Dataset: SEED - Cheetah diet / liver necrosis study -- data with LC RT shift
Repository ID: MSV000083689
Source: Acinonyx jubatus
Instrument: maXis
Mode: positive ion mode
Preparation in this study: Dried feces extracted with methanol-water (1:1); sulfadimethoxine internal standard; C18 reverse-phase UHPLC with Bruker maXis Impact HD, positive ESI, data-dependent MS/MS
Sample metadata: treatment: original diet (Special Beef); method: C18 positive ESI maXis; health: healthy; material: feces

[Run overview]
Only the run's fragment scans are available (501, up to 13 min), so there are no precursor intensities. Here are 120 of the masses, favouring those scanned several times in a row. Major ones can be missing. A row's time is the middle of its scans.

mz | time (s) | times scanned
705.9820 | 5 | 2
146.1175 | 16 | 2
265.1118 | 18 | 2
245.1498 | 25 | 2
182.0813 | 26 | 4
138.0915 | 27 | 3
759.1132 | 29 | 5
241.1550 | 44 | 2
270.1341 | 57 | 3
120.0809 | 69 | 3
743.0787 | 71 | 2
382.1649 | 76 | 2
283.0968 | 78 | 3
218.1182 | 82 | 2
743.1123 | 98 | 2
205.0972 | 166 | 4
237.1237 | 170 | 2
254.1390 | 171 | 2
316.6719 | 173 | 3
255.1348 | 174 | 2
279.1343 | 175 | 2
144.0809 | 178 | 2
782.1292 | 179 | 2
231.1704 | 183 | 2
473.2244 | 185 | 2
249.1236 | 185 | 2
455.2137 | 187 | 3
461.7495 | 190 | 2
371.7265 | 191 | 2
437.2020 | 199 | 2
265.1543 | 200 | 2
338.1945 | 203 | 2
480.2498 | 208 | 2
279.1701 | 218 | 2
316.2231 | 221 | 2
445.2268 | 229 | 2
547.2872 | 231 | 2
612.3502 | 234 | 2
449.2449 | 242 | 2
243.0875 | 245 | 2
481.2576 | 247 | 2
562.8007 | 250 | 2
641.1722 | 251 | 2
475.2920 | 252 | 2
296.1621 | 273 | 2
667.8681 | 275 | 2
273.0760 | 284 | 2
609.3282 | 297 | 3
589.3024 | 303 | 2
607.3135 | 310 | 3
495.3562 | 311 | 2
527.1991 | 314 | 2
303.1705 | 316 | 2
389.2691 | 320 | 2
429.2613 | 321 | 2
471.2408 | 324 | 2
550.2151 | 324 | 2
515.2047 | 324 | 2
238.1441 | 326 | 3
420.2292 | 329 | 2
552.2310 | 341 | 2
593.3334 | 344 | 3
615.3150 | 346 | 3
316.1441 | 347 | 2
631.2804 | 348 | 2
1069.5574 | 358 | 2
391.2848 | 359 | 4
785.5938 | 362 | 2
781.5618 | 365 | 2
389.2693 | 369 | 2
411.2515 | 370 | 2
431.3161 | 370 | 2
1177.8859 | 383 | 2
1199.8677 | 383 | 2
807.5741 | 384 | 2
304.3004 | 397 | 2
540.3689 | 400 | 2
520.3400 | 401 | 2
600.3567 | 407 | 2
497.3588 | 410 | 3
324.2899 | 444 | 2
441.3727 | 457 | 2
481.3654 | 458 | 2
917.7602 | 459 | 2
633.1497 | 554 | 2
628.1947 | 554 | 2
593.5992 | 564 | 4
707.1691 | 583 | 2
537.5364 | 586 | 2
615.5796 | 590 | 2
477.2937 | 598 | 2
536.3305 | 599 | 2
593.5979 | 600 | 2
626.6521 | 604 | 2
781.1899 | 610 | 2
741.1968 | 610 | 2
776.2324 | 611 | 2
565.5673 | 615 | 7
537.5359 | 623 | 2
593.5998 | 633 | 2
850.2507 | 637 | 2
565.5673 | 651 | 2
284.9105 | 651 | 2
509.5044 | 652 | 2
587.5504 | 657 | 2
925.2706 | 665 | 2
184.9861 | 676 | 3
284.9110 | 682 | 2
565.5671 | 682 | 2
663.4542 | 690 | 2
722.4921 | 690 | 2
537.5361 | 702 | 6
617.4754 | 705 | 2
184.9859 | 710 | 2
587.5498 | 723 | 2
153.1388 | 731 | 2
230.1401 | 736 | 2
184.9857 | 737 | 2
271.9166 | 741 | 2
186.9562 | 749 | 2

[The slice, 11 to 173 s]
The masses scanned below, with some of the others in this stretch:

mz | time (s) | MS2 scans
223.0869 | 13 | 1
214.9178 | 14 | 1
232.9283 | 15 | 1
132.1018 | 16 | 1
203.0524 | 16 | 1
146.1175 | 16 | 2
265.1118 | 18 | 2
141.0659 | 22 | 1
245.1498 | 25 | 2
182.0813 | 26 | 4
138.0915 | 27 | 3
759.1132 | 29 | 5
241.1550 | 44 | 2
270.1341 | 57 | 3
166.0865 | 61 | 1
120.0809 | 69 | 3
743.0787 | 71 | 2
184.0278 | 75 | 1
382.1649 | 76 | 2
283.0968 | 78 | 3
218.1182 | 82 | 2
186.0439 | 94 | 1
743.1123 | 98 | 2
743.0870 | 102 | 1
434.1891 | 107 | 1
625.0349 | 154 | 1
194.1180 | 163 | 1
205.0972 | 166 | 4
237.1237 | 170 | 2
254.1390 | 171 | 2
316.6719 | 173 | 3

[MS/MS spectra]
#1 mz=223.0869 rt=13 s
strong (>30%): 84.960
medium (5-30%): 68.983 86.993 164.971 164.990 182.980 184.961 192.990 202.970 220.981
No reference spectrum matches. No confident formula.

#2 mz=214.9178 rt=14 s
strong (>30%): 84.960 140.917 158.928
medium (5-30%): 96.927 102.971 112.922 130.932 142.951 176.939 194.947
Reads as inorganic or metal-containing ion.

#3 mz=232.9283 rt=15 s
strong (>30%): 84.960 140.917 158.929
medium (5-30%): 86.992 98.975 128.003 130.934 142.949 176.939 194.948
Reads as inorganic or metal-containing ion.

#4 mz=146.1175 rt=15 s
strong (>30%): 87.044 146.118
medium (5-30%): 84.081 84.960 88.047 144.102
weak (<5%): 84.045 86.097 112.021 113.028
Tentatively Acetylcholine, CC(=O)OCC[N+](C)(C)C (C7H16NO2, [M]+).
Candidates for C7H16NO2 [M]+, with the chance of each:
  Acetylcholine, CC(=O)OCC[N+](C)(C)C 57%
  Deoxycarnitine, C[N+](C)(C)CCCC(=O)O 9%
  other 34%
Peak formulas, by exact mass:
  84.081: C5H10N+ loss of C2H6O2
  86.097: C5H12N+ loss of C2H4O2
  87.044: C4H7O2+ loss of C3H9N
  146.118: C7H16NO2+ precursor

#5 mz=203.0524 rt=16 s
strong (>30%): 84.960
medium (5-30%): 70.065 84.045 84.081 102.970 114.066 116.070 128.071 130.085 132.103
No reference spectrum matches. No confident formula.

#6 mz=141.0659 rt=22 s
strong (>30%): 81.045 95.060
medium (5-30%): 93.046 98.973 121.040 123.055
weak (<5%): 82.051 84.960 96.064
Tentatively imidazole propionate, O=C(O)CCc1c[nH]cn1 (C6H8N2O2, [M+H]+). Class: Azoles.
Candidates for C6H8N2O2 [M+H]+, with the chance of each:
  imidazole propionate, O=C(O)CCc1c[nH]cn1 70%
  other 30%
Peak formulas, by exact mass:
  81.045: C4H5N2+ loss of C2H4O2
  95.060: C5H7N2+ loss of CH2O2
  123.055: C6H7N2O+ loss of H2O

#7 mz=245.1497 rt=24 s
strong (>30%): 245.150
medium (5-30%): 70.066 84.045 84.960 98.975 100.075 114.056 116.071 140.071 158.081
Likely formula C11H21N2O4 ([M]+, ion C11H21N2O4+). Class: Carboxylic acids and derivatives.
Candidates for C11H21N2O4 [M]+, with the chance of each:
  C[N+](C)(C)C(CO)C(=O)N1CCCC1C(=O)O (in silico) 18%
  other 82%
Peak formulas, by exact mass:
  70.066: C4H8N+ loss of C7H13NO4
  84.045: C4H6NO+ loss of C7H15NO3
  100.075: C5H10NO+ loss of C6H11NO3
  114.056: C5H8NO2+ loss of C6H13NO2
  116.071: C5H10NO2+ loss of C6H11NO2
  140.071: C7H10NO2+ loss of C4H11NO2
  158.081: C7H12NO3+ loss of C4H9NO
  245.150: C11H21N2O4+ precursor

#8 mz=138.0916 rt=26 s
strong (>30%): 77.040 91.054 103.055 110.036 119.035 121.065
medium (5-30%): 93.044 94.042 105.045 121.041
Ion formula C8H12NO+; adduct and structure open. This scan alone may not settle the call.
Peak formulas, by exact mass:
  77.040: C6H5+ loss of C2H7NO
  91.054: C7H7+ loss of CH5NO
  94.042: C6H6O+•
  103.055: C8H7+ loss of H2O + NH3
  121.065: C8H9O+ loss of NH3

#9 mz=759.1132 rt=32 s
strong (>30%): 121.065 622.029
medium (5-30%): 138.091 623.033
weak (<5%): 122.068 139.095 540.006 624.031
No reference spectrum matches. No confident formula. By mass alone: 138.091 C8H12NO+, 121.065 C8H9O+.

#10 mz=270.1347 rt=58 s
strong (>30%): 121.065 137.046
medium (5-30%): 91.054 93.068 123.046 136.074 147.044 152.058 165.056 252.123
Best ion formula, uncertain: C13H20NO5+. This scan alone may not settle the call.

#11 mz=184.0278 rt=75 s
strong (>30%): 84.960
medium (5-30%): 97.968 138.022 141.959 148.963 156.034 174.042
Reads as inorganic or metal-containing ion.

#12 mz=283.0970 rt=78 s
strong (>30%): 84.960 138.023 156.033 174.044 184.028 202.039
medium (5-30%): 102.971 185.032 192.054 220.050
Reads as calcium adduct ion (CaC11H19N2O4+).

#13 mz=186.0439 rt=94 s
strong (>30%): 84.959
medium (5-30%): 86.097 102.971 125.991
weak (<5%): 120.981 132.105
Reads as calcium adduct ion (CaC6H12NO3+).

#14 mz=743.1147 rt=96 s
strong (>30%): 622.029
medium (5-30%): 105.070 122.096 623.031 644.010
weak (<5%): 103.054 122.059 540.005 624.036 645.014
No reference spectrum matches. No confident formula. By mass alone: 122.096 C8H12N+, 105.070 C8H9+.

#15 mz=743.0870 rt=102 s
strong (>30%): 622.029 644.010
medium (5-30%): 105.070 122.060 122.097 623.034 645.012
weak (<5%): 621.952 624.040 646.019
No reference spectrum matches. No confident formula. By mass alone: 122.097 C8H12N+, 122.060 C7H8NO+, 105.070 C8H9+.

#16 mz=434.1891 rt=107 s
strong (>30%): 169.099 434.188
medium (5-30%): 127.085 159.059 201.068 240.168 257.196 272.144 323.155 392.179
Best ion formula, uncertain: C17H32N5O4S2+.
Peak formulas, by exact mass:
  159.059: C6H11N2OS+
  201.068: C6H11N5OS+•
  272.144: C12H22N3O2S+ loss of C5H10N2O2S
  323.155: C15H23N4O2S+
  392.179: C15H30N5O3S2+ loss of C2H2O
  434.188: C17H32N5O4S2+ precursor

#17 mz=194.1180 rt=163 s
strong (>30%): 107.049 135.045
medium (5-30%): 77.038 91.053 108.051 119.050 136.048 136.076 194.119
Ion formula C11H16NO2+; adduct and structure open. This scan alone may not settle the call.
Peak formulas, by exact mass:
  77.038: C6H5+ loss of C5H11NO2
  107.049: C7H7O+ loss of C4H9NO
  135.045: C8H7O2+ loss of C3H9N
  136.076: C8H10NO+ loss of C3H6O
  194.119: C11H16NO2+ precursor

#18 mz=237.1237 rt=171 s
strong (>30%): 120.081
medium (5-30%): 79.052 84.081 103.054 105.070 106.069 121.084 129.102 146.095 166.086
Likely formula C12H16N2O3 ([M+H]+, ion C12H17N2O3+).
Candidates for C12H16N2O3 [M+H]+, with the chance of each:
  beta-Ala-Phe, NCCC(=O)NC(Cc1ccccc1)C(=O)O 7%
  Ala-phe, CC(N)C(=O)NC(Cc1ccccc1)C(=O)O 6%
  other 87%
Peak formulas, by exact mass:
  84.081: C5H10N+ loss of C7H7NO3
  103.054: C8H7+ loss of C4H10N2O3
  105.070: C8H9+ loss of C4H8N2O3
  120.081: C8H10N+ loss of C4H7NO3
  129.102: C6H13N2O+ loss of C6H4O2
  166.086: C9H12NO2+ loss of C3H5NO

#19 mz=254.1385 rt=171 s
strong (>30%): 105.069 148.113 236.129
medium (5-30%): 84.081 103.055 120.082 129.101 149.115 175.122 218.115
Likely formula C13H19NO4 ([M+H]+, ion C13H20NO4+). This scan alone may not settle the call.
Peak formulas, by exact mass:
  84.081: C5H10N+ loss of C8H10O4
  103.055: C8H7+ loss of C5H13NO4
  105.069: C8H9+ loss of C5H11NO4
  120.082: C8H10N+ loss of C5H10O4
  148.113: C10H14N+ loss of C3H6O4
  236.129: C13H18NO3+ loss of H2O

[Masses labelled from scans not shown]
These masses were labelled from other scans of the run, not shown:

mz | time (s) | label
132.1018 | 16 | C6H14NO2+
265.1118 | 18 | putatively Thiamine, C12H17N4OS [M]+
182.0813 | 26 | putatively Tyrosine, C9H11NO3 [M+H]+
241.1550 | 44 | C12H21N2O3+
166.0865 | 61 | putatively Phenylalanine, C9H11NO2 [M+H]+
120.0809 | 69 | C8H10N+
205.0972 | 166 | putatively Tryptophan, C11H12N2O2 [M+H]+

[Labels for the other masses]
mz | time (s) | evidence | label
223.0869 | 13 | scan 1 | not assigned
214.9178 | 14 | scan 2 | probably an inorganic or metal-containing ion
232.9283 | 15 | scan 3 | probably an inorganic or metal-containing ion
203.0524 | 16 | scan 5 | not assigned
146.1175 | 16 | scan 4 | tentatively Acetylcholine, C7H16NO2 [M]+
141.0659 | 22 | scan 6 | tentatively imidazole propionate, C6H8N2O2 [M+H]+
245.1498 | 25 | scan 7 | probably C11H21N2O4 [M]+
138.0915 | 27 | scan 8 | probably C8H12NO+
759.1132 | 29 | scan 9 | not assigned
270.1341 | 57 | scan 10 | tentatively C13H20NO5+
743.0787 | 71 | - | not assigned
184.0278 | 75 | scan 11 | probably an inorganic or metal-containing ion
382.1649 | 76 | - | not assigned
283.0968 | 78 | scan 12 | probably a calcium adduct ion
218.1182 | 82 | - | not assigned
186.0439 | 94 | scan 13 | probably a calcium adduct ion
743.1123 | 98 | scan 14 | not assigned
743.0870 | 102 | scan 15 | not assigned
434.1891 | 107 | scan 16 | tentatively C17H32N5O4S2+
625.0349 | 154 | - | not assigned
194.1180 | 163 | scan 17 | probably C11H16NO2+
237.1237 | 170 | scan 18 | probably C12H16N2O3 [M+H]+
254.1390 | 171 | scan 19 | probably C13H19NO4 [M+H]+
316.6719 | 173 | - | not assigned